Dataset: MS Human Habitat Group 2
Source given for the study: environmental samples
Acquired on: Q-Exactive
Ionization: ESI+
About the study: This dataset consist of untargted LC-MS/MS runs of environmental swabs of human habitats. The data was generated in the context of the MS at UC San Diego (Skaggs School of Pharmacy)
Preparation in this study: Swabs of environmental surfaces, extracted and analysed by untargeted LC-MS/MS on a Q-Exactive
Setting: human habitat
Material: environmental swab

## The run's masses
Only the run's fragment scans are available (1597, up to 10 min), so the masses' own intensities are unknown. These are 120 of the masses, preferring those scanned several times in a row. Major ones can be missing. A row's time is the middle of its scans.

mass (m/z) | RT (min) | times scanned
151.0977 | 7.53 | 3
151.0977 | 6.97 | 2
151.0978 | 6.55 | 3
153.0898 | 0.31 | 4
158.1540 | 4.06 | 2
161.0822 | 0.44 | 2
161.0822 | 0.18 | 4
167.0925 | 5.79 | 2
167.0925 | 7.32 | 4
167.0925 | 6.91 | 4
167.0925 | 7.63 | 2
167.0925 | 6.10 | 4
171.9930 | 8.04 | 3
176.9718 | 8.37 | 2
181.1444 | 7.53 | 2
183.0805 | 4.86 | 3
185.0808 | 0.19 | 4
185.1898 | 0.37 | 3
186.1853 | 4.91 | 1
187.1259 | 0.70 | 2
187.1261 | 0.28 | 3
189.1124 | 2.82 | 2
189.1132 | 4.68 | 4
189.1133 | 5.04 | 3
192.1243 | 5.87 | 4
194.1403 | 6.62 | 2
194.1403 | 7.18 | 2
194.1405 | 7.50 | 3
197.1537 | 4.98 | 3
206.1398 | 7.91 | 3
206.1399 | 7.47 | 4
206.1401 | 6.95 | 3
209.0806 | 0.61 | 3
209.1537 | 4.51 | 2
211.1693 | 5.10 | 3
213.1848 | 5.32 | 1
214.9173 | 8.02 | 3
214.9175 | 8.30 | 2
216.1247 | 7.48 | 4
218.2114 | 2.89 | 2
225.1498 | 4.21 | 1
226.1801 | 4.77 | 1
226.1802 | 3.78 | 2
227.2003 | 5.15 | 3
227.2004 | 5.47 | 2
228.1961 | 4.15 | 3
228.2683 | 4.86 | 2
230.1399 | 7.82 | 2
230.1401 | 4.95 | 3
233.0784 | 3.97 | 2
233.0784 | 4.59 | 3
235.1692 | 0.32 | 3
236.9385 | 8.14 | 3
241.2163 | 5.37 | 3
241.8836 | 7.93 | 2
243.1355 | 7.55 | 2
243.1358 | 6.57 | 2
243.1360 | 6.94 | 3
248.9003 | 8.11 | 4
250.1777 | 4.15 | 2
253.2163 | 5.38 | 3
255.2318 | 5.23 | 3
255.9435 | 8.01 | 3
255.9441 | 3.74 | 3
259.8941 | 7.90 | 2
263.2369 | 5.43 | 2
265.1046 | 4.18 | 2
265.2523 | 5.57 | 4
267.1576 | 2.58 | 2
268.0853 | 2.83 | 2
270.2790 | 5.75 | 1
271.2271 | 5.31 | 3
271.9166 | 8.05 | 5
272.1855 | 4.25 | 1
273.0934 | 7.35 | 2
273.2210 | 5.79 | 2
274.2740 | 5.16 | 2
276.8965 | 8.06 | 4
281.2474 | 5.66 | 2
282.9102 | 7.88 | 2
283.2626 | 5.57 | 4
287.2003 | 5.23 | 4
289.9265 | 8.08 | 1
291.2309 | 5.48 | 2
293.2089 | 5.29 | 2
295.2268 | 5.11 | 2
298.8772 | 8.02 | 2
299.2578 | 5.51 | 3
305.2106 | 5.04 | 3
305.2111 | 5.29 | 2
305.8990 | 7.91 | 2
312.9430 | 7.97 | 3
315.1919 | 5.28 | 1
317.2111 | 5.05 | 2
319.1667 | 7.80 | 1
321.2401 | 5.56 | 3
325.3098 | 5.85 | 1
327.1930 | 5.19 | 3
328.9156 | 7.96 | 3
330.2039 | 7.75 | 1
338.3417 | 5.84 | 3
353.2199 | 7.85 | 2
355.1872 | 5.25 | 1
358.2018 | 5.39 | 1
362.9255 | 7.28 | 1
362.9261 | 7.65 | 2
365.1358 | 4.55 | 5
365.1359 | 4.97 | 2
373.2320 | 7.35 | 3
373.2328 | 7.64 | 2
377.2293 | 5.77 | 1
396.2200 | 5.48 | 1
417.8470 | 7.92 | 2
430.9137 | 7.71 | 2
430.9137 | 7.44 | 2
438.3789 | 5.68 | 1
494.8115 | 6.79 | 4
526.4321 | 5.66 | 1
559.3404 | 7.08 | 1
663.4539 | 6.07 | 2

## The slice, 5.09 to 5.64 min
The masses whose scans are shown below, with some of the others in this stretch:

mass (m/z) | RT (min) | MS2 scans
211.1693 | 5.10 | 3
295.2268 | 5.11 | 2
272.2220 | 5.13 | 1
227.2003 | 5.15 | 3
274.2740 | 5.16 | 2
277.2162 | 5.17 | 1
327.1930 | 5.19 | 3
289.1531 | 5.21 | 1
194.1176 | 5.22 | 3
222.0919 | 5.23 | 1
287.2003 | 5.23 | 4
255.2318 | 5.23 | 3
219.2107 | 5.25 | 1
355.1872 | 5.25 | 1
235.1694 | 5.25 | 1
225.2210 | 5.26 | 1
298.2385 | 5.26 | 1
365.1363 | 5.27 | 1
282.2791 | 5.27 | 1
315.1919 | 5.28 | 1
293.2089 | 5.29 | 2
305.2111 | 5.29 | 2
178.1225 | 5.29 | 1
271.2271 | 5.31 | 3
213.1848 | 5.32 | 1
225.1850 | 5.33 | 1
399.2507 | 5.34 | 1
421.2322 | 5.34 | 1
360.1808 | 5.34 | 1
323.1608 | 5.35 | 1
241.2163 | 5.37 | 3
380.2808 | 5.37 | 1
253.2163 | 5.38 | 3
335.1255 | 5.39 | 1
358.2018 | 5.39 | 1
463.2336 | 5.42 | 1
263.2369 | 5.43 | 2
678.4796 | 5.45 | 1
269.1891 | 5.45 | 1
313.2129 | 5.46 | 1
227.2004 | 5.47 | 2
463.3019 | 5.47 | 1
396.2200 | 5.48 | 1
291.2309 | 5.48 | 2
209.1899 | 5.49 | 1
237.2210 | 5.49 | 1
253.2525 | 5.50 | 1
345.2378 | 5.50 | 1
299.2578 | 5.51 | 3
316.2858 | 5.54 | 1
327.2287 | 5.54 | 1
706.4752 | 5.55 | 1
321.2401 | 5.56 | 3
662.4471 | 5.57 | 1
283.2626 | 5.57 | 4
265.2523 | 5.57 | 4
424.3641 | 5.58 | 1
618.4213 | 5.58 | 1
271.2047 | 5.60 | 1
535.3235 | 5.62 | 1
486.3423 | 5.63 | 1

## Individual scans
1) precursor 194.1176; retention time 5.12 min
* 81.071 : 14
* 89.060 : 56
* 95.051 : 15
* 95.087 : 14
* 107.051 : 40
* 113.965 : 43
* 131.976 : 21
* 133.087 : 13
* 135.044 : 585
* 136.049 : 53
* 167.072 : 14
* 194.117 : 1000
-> Composition C11H16NO2+; not identified further. Confidence 0.99.
Assigned peaks:
- 135.044 C8H7O2+ loss of C3H9N
- 194.117 precursor

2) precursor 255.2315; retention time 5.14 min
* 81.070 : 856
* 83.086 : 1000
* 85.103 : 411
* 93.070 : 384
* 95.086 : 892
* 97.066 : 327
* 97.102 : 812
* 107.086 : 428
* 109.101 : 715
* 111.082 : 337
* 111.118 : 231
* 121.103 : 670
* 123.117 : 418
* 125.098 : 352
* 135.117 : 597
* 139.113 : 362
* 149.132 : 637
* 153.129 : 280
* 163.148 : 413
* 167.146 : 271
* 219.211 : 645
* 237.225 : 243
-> Composition C16H31O2+; not identified further. Confidence 1.00.
Assigned peaks:
- 81.070 C6H9+
- 83.086 C6H11+
- 93.070 C7H9+
- 95.086 C7H11+
- 97.066 C6H9O+
- 97.102 C7H13+
- 107.086 C8H11+
- 109.101 C8H13+
- 111.118 C8H15+
- 123.117 C9H15+
- 135.117 C10H15+
- 219.211 C16H27+ loss of 2 H2O

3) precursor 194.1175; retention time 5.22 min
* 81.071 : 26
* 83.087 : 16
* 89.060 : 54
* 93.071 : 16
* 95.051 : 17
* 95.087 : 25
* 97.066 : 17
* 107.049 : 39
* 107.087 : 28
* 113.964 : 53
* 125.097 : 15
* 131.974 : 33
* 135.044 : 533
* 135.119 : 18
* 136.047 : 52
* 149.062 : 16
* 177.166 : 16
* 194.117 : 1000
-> Composition C11H16NO2+; not identified further. A better scan would help confirm this. Confidence 0.94.
Assigned peaks:
- 81.071 C6H9+
- 107.049 C7H7O+ loss of C4H9NO
- 135.044 C8H7O2+ loss of C3H9N
- 194.117 precursor

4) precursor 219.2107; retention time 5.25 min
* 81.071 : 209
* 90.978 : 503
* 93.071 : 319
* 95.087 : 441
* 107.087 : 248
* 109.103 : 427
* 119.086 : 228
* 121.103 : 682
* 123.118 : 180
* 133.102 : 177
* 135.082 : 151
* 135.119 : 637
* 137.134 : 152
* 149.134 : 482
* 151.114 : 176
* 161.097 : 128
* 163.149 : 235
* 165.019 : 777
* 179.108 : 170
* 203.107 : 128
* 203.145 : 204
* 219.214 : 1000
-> Ion formula probably C16H27+. The call may need more than this one scan.

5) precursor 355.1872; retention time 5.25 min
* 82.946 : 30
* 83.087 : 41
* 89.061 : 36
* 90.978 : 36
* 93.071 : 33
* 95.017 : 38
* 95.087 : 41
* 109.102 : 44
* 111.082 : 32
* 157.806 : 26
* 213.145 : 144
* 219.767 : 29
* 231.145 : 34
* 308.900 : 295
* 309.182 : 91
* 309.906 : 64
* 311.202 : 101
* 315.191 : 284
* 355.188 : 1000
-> Ion formula probably C20H28NaO4+. This ion alone may not settle the call.

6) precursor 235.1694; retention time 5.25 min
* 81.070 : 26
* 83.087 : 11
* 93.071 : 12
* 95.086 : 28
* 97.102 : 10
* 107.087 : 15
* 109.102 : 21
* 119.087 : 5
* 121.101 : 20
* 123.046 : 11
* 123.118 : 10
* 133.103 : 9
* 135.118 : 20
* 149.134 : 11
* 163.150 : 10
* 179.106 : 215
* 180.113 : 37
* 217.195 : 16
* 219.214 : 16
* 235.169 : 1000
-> Composition C15H23O2+; not identified further. Confidence 0.98.
Assigned peaks:
- 81.070 C6H9+
- 83.087 C6H11+
- 95.086 C7H11+
- 97.102 C7H13+
- 109.102 C8H13+
- 121.101 C9H13+
- 179.106 C11H15O2+ loss of C4H8
- 235.169 precursor

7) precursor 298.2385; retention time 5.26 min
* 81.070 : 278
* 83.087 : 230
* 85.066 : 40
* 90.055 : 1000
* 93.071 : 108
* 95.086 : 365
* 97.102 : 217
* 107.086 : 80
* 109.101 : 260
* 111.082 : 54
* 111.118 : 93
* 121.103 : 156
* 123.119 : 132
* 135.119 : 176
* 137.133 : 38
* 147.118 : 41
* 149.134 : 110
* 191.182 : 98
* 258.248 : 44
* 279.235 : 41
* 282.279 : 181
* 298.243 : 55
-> [M+H]+ of FA 14:1 amide of alanine, C17H31NO3; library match, given at the level the spectrum supports. The chain is known only by its carbons and double bonds.
Assigned peaks:
- 81.070 C6H9+
- 85.066 C5H9O+
- 90.055 C3H8NO2+
- 95.086 C7H11+
- 97.102 C7H13+
- 107.086 C8H11+
- 109.101 C8H13+
- 111.082 C7H11O+
- 111.118 C8H15+
- 137.133 C10H17+
- 147.118 C11H15+

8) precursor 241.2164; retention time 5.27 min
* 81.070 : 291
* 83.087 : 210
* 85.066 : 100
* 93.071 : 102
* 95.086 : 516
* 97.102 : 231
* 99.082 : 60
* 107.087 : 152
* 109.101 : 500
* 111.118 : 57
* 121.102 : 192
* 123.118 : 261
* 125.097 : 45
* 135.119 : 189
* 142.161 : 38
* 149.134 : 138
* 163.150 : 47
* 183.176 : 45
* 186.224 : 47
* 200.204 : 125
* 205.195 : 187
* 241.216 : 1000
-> Composition C15H29O2+; not identified further. This ion alone may not settle the call. Confidence 0.98.
Assigned peaks:
- 81.070 C6H9+
- 85.066 C5H9O+
- 93.071 C7H9+
- 95.086 C7H11+
- 97.102 C7H13+
- 99.082 C6H11O+
- 109.101 C8H13+
- 111.118 C8H15+
- 121.102 C9H13+
- 125.097 C8H13O+
- 205.195 C15H25+ loss of 2 H2O
- 241.216 precursor

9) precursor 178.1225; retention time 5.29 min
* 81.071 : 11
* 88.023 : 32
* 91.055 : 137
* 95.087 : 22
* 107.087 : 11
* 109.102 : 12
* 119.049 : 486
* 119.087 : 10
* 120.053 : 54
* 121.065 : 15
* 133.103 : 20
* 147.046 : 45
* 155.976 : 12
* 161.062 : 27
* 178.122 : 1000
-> Composition C11H16NO+; not identified further. Confidence 1.00.
Assigned peaks:
- 91.055 C7H7+ loss of C4H9NO
- 119.049 C8H7O+ loss of C3H9N
- 178.122 precursor

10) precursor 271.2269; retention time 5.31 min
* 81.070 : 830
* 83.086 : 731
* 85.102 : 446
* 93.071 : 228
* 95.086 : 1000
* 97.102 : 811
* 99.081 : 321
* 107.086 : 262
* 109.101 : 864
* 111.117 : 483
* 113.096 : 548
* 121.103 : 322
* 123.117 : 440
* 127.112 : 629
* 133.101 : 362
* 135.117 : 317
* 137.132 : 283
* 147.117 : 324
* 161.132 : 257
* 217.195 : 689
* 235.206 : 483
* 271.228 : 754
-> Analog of 12-Hydroxy lauric acid (O=C(O)CCCCCCCCCCCO); mass difference +54.0470, +C4H6. Formula C16H30O3, [M+H]+. The scaffold is a hypothesis.
Assigned peaks:
- 81.070 C6H9+
- 83.086 C6H11+
- 85.102 C6H13+
- 95.086 C7H11+
- 97.102 C7H13+
- 99.081 C6H11O+
- 107.086 C8H11+
- 109.101 C8H13+
- 111.117 C8H15+
- 113.096 C7H13O+
- 123.117 C9H15+
- 127.112 C8H15O+
- 133.101 C10H13+
- 135.117 C10H15+
- 137.132 C10H17+
- 147.117 C11H15+
- 217.195 C16H25+ loss of 3 H2O
- 235.206 C16H27O+ loss of 2 H2O
- 271.228 precursor

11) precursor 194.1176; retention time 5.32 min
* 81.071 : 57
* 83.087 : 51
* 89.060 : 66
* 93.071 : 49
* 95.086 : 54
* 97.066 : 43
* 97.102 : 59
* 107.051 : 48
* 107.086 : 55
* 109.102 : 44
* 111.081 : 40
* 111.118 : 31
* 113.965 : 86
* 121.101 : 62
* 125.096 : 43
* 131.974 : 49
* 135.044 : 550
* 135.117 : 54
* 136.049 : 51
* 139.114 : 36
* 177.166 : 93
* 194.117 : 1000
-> Composition C11H16NO2+; not identified further. Confidence 0.96.
Assigned peaks:
- 95.086 C7H11+ loss of C4H5NO2
- 97.102 C7H13+ loss of C4H3NO2
- 107.086 C8H11+ loss of C3H5NO2
- 109.102 C8H13+ loss of C3H3NO2
- 111.081 C7H11O+ loss of C4H5NO
- 111.118 C8H15+ loss of C3HNO2
- 121.101 C9H13+ loss of C2H3NO2
- 125.096 C8H13O+ loss of C3H3NO
- 135.044 C8H7O2+ loss of C3H9N
- 135.117 C10H15+ loss of CHNO2
- 194.117 precursor
Ranked candidates for C11H16NO2 [M]+:
- (4-carboxyphenyl)methyl-trimethylazanium, C[N+](C)(C)Cc1ccc(C(=O)O)cc1: 0.12
- not listed: 0.88

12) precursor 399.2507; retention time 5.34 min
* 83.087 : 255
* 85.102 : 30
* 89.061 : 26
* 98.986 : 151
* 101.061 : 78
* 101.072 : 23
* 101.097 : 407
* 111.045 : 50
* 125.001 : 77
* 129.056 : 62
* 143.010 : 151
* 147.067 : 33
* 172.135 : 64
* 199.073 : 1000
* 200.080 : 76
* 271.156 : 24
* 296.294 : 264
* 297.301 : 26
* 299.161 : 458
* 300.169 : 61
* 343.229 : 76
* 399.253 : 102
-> Likely Tri(butoxyethyl)phosphate, CCCCOCCOP(=O)(OCCOCCCC)OCCOCCCC (C18H39O7P, [M+H]+). A better scan would help confirm this. Confidence 0.88.
Assigned peaks:
- 101.097 C6H13O+ from *CCOCCCC
- 111.045 C6H7O2+
- 143.010 C2H8O5P+
- 199.073 C6H16O5P+
- 399.253 precursor
Ranked candidates for C18H39O7P [M+H]+:
- Tri(butoxyethyl)phosphate, CCCCOCCOP(=O)(OCCOCCCC)OCCOCCCC: 0.88
- not listed: 0.12

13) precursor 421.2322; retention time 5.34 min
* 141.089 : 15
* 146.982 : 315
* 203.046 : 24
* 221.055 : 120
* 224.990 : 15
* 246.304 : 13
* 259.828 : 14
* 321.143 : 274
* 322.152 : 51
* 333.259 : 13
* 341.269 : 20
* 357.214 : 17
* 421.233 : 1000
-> Elutes with scan 12, and the two masses fit one molecule, C18H39O7P, as [M+H]+ there and [M+Na]+ here. The ion is then C18H39NaO7P+.
Assigned peaks:
- 141.089 C6H14NaO2+
- 146.982 C2H5NaO4P+
- 203.046 C6H13NaO4P+
- 221.055 C6H15NaO5P+
- 321.143 C12H27NaO6P+
- 341.269 C18H38NaO4+ loss of HPO3
- 421.233 precursor
Ranked candidates for C18H39O7P [M+Na]+:
- Tri(butoxyethyl)phosphate, CCCCOCCOP(=O)(OCCOCCCC)OCCOCCCC: 0.17
- not listed: 0.83

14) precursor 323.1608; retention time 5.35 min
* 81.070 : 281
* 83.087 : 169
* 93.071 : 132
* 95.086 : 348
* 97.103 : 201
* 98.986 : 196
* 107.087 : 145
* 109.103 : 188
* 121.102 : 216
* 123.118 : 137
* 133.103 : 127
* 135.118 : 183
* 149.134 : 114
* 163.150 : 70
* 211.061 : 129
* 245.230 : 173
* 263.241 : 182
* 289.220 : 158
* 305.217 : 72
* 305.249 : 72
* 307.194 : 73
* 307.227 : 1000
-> Low-mass fragments fit 121.102 C9H13+, 95.086 C7H11+, 81.070 C6H9+.

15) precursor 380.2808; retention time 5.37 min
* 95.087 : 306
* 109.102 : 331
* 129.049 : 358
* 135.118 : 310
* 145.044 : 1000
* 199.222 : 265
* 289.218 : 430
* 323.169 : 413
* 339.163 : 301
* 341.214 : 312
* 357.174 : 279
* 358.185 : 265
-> Composition C22H38NO4+; not identified further. A better scan would help confirm this. Some main peaks are unassigned, so the spectrum may be mixed.

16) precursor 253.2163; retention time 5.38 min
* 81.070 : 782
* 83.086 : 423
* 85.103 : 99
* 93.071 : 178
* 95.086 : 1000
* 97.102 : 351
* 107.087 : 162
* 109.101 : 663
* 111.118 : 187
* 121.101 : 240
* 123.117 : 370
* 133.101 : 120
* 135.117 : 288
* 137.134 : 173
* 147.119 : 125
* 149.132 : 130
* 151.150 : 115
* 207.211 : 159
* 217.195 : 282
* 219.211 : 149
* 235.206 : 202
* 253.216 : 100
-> Comes out with scan 10, and the two masses fit one molecule, C16H30O3, as [M+H]+ there and [M+H-H2O]+ here. The ion is then C16H29O2+.
Assigned peaks:
- 81.070 C6H9+
- 83.086 C6H11+
- 95.086 C7H11+
- 97.102 C7H13+
- 109.101 C8H13+
- 121.101 C9H13+
- 123.117 C9H15+
- 133.101 C10H13+
- 135.117 C10H15+
- 149.132 C11H17+
- 207.211 C15H27+ loss of CH2O2
- 217.195 C16H25+ loss of 2 H2O
- 235.206 C16H27O+ loss of H2O
- 253.216 precursor

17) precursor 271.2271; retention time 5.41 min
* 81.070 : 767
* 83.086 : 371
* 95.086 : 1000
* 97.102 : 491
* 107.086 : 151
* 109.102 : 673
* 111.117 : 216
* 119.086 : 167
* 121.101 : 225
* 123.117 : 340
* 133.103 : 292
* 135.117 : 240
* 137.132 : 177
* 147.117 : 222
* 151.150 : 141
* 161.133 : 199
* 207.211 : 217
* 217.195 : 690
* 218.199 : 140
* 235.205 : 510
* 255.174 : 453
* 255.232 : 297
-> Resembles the [M+H]+ spectrum of 8-hydroxy-8-(3-octyloxiran-2-yl)octanoic acid (CCCCCCCCC1OC1C(O)CCCCCCC(=O)O, m/z 315.2530); the precursor differs by -C2H4O. Likely C16H30O3, observed as [M+H]+. The formula is firmer than the structure.
Assigned peaks:
- 81.070 C6H9+
- 83.086 C6H11+
- 95.086 C7H11+
- 97.102 C7H13+
- 107.086 C8H11+
- 109.102 C8H13+
- 111.117 C8H15+
- 119.086 C9H11+
- 121.101 C9H13+
- 123.117 C9H15+
- 135.117 C10H15+
- 137.132 C10H17+
- 147.117 C11H15+
- 207.211 C15H27+ loss of CH2O2 + H2O
- 217.195 C16H25+ loss of 3 H2O

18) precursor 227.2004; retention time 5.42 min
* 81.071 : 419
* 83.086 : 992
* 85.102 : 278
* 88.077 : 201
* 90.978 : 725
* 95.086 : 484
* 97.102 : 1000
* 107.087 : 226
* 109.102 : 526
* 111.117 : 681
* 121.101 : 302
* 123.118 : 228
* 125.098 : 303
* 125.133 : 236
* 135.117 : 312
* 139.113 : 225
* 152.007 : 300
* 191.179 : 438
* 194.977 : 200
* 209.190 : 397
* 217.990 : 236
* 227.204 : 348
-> Likely formula C14H26O2 ([M+H]+, ion C14H27O2+). Confidence 0.94.
Assigned peaks:
- 81.071 C6H9+
- 83.086 C6H11+
- 85.102 C6H13+
- 95.086 C7H11+
- 97.102 C7H13+
- 109.102 C8H13+
- 111.117 C8H15+
- 121.101 C9H13+
- 125.133 C9H17+
- 191.179 C14H23+ loss of 2 H2O
- 209.190 C14H25O+ loss of H2O
- 227.204 precursor
Ranked candidates:
- delta-Tetradecalactone, CCCCCCCCCC1CCCC(=O)O1 as [M+H]+: 0.22
- gamma-Tetradecalactone, CCCCCCCCCCC1CCC(=O)O1 as [M+H]+: 0.07
- hydroxytetradecanoate, CCCCCCCCCCCC(O)CC(=O)O as [M+H-H2O]+: 0.06
- not listed: 0.65

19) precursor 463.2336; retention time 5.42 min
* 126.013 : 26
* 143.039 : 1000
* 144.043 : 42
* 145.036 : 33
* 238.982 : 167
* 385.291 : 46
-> No annotation.

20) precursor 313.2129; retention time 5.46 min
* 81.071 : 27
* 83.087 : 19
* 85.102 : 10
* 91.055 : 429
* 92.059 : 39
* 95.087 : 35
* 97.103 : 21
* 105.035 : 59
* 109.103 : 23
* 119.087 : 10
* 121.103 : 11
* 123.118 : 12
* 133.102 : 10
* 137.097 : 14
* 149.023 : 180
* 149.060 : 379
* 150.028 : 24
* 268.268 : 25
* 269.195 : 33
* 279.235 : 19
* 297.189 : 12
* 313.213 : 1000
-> Composition C19H30NaO2+; not identified further. This ion alone may not settle the call. Confidence 0.94.
Assigned peaks:
- 83.087 C6H11+
- 91.055 C7H7+
- 109.103 C8H13+
- 149.060 C9H9O2+
- 313.213 precursor

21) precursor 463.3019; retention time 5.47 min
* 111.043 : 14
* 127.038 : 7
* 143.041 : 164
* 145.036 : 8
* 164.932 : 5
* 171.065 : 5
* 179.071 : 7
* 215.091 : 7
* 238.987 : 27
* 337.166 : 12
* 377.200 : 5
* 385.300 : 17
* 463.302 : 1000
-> Composition C25H44NaO6+; not identified further. This ion alone may not settle the call.

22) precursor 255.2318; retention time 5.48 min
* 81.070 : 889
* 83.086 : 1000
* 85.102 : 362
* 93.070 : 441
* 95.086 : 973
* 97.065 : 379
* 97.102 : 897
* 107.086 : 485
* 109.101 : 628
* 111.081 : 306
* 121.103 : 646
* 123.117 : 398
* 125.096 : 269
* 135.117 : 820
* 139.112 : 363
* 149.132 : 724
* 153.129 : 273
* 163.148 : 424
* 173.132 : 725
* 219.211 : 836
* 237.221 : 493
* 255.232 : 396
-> Composition C16H31O2+; not identified further. Confidence 1.00.
Assigned peaks:
- 81.070 C6H9+
- 83.086 C6H11+
- 85.102 C6H13+
- 93.070 C7H9+
- 95.086 C7H11+
- 97.065 C6H9O+
- 97.102 C7H13+
- 107.086 C8H11+
- 109.101 C8H13+
- 111.081 C7H11O+
- 123.117 C9H15+
- 125.096 C8H13O+
- 135.117 C10H15+
- 139.112 C9H15O+
- 219.211 C16H27+ loss of 2 H2O
- 237.221 C16H29O+ loss of H2O
- 255.232 precursor

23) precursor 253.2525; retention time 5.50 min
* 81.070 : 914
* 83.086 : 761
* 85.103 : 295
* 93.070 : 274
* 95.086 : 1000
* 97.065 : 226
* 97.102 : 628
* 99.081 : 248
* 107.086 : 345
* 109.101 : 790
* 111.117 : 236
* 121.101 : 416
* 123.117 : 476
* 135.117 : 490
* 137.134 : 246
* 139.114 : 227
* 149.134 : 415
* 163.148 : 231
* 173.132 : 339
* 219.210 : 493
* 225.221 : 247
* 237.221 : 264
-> Composition C17H33O+; not identified further. Confidence 1.00.
Assigned peaks:
- 81.070 C6H9+
- 83.086 C6H11+
- 93.070 C7H9+
- 95.086 C7H11+
- 97.065 C6H9O+
- 97.102 C7H13+
- 99.081 C6H11O+
- 107.086 C8H11+
- 109.101 C8H13+
- 111.117 C8H15+
- 121.101 C9H13+
- 123.117 C9H15+
- 135.117 C10H15+
- 225.221 C15H29O+ loss of C2H4

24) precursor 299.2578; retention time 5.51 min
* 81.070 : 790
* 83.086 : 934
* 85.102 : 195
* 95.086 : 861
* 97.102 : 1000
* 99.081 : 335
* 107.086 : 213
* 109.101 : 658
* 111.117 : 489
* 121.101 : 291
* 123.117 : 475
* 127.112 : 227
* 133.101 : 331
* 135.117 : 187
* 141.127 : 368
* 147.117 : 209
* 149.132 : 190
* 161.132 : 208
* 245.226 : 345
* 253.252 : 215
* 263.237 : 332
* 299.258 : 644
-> Composition C18H35O3+; not identified further. Confidence 1.00.
Assigned peaks:
- 81.070 C6H9+
- 83.086 C6H11+
- 85.102 C6H13+
- 95.086 C7H11+
- 97.102 C7H13+
- 99.081 C6H11O+
- 107.086 C8H11+
- 109.101 C8H13+
- 111.117 C8H15+
- 121.101 C9H13+
- 123.117 C9H15+
- 127.112 C8H15O+
- 133.101 C10H13+
- 135.117 C10H15+
- 141.127 C9H17O+
- 147.117 C11H15+
- 149.132 C11H17+
- 161.132 C12H17+
- 299.258 precursor

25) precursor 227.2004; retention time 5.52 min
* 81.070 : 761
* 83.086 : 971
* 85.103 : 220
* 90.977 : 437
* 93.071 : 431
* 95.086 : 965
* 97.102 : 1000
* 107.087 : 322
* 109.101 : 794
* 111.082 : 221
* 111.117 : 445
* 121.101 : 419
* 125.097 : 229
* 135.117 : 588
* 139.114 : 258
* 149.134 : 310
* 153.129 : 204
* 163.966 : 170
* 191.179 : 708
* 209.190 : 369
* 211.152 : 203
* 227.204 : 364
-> Likely formula C14H26O2 ([M+H]+, ion C14H27O2+). Confidence 0.95.
Assigned peaks:
- 81.070 C6H9+
- 83.086 C6H11+
- 93.071 C7H9+
- 95.086 C7H11+
- 97.102 C7H13+
- 109.101 C8H13+
- 111.082 C7H11O+
- 111.117 C8H15+
- 121.101 C9H13+
- 125.097 C8H13O+
- 191.179 C14H23+ loss of 2 H2O
- 227.204 precursor
Ranked candidates:
- delta-Tetradecalactone, CCCCCCCCCC1CCCC(=O)O1 as [M+H]+: 0.22
- gamma-Tetradecalactone, CCCCCCCCCCC1CCC(=O)O1 as [M+H]+: 0.07
- hydroxytetradecanoate, CCCCCCCCCCCC(O)CC(=O)O as [M+H-H2O]+: 0.06
- not listed: 0.65

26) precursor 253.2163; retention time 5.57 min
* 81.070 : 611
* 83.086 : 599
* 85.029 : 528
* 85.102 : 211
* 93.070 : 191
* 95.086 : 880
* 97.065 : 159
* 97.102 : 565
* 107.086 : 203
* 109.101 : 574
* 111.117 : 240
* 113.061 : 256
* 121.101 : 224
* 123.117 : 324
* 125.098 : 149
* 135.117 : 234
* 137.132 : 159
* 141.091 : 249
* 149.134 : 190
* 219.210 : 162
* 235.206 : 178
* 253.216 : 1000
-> This mass peaks at the same time as that of scan 10, and the two masses fit one molecule, C16H30O3, as [M+H]+ there and [M+H-H2O]+ here. That would make the ion C16H29O2+.
Assigned peaks:
- 81.070 C6H9+
- 83.086 C6H11+
- 85.029 C4H5O2+
- 85.102 C6H13+
- 93.070 C7H9+
- 95.086 C7H11+
- 97.065 C6H9O+
- 97.102 C7H13+
- 107.086 C8H11+
- 109.101 C8H13+
- 111.117 C8H15+
- 121.101 C9H13+
- 123.117 C9H15+
- 135.117 C10H15+
- 137.132 C10H17+
- 141.091 C8H13O2+
- 235.206 C16H27O+ loss of H2O
- 253.216 precursor

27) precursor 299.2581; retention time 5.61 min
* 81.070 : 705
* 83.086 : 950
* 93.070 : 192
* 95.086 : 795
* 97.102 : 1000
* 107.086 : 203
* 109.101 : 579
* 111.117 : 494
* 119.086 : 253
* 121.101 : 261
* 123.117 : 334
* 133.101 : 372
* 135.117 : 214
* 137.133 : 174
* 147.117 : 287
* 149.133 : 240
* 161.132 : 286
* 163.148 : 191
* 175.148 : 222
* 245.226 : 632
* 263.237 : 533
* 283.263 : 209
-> Composition C18H35O3+; not identified further. Confidence 1.00.
Assigned peaks:
- 81.070 C6H9+
- 83.086 C6H11+
- 93.070 C7H9+
- 95.086 C7H11+
- 97.102 C7H13+
- 107.086 C8H11+
- 109.101 C8H13+
- 111.117 C8H15+
- 119.086 C9H11+
- 121.101 C9H13+
- 123.117 C9H15+
- 133.101 C10H13+
- 135.117 C10H15+
- 137.133 C10H17+
- 147.117 C11H15+
- 149.133 C11H17+
- 161.132 C12H17+
- 163.148 C12H19+
- 245.226 C18H29+ loss of 3 H2O
- 263.237 C18H31O+ loss of 2 H2O

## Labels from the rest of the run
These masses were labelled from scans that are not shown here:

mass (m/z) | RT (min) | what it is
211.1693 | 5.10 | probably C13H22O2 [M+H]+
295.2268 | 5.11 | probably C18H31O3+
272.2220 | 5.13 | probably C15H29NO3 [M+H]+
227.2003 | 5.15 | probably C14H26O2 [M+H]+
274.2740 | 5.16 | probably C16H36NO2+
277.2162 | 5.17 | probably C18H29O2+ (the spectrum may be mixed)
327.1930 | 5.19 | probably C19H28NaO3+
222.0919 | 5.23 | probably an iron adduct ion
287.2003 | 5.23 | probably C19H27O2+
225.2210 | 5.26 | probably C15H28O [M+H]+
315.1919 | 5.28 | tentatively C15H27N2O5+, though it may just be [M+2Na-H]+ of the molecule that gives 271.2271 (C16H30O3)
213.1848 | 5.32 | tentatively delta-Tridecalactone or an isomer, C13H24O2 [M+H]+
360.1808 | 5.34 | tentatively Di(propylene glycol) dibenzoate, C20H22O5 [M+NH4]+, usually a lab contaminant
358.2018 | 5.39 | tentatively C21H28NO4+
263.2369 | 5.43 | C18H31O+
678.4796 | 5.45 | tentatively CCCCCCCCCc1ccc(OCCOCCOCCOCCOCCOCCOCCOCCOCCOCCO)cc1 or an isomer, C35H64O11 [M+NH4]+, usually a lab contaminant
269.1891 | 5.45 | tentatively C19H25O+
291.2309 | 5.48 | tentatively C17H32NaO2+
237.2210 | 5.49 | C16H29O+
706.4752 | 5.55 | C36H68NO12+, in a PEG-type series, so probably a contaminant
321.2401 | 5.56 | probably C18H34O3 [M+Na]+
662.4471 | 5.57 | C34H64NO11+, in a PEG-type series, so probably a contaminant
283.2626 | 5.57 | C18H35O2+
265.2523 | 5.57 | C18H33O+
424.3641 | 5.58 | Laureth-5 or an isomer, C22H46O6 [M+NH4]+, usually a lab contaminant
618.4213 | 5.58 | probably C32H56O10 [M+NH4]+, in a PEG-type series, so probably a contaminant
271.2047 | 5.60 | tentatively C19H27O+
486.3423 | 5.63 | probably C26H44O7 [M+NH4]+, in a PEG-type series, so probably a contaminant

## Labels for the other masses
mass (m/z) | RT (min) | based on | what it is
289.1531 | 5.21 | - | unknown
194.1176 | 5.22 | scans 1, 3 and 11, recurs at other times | C11H16NO2+ (perhaps background, or a peak's tail)
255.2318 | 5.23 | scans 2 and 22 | C16H31O2+
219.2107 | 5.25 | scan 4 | tentatively C16H27+
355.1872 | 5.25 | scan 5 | tentatively C20H28NaO4+
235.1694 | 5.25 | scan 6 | C15H23O2+
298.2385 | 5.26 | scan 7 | putatively FA 14:1 amide of alanine, C17H31NO3 [M+H]+
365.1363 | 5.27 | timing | probably [M+Na]+ of the molecule that gives 360.1808 (tentatively Di(propylene glycol) dibenzoate), usually a lab contaminant
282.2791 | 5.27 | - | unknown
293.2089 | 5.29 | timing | probably [M+Na]+ of the molecule that gives 271.2271 (C16H30O3)
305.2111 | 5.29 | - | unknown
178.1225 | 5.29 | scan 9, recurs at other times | C11H16NO+ (perhaps background, or a peak's tail)
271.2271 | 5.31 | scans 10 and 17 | probably C16H30O3 [M+H]+
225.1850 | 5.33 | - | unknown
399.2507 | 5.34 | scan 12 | likely Tri(butoxyethyl)phosphate, C18H39O7P [M+H]+, usually a lab contaminant
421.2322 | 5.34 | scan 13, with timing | probably [M+Na]+ of the molecule that gives 399.2507 (likely Tri(butoxyethyl)phosphate), usually a lab contaminant
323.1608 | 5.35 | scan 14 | unknown
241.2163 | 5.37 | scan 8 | probably C15H29O2+
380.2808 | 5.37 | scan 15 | probably C22H38NO4+ (the spectrum may be mixed)
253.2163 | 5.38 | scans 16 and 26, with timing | probably [M+H-H2O]+ of the molecule that gives 271.2271 (C16H30O3)
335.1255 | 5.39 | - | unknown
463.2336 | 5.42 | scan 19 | unknown
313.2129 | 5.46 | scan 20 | probably C19H30NaO2+
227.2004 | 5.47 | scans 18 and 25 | probably C14H26O2 [M+H]+
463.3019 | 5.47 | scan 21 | probably C25H44NaO6+
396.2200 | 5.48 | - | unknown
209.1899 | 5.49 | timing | probably [M+H-H2O]+ of the molecule that gives 227.2004 (C14H26O2)
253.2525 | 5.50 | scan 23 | C17H33O+
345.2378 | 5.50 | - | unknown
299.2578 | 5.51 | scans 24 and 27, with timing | probably [M+H]+ of the molecule that gives 321.2401 (C18H34O3)
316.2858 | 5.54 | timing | probably [M+NH4]+ of the molecule that gives 321.2401 (C18H34O3)
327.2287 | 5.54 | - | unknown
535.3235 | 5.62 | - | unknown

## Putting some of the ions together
- At 5.31 min, 3 masses probably come from one molecule, C16H30O3: 271.2271 [M+H]+, 293.2089 [M+Na]+ and 253.2163 [M+H-H2O]+.
- At 5.34 min, 2 masses probably come from one molecule, likely Tri(butoxyethyl)phosphate (C18H39O7P), usually a lab contaminant: 399.2507 [M+H]+ and 421.2322 [M+Na]+.
- At 5.34 min, 2 masses probably come from one molecule, tentatively Di(propylene glycol) dibenzoate (C20H22O5), usually a lab contaminant: 360.1808 [M+NH4]+ and 365.1363 [M+Na]+.
- At 5.47 min, 2 masses probably come from one molecule, C14H26O2: 227.2004 [M+H]+ and 209.1899 [M+H-H2O]+.
- At 5.56 min, 3 masses probably come from one molecule, C18H34O3: 321.2401 [M+Na]+, 299.2578 [M+H]+ and 316.2858 [M+NH4]+.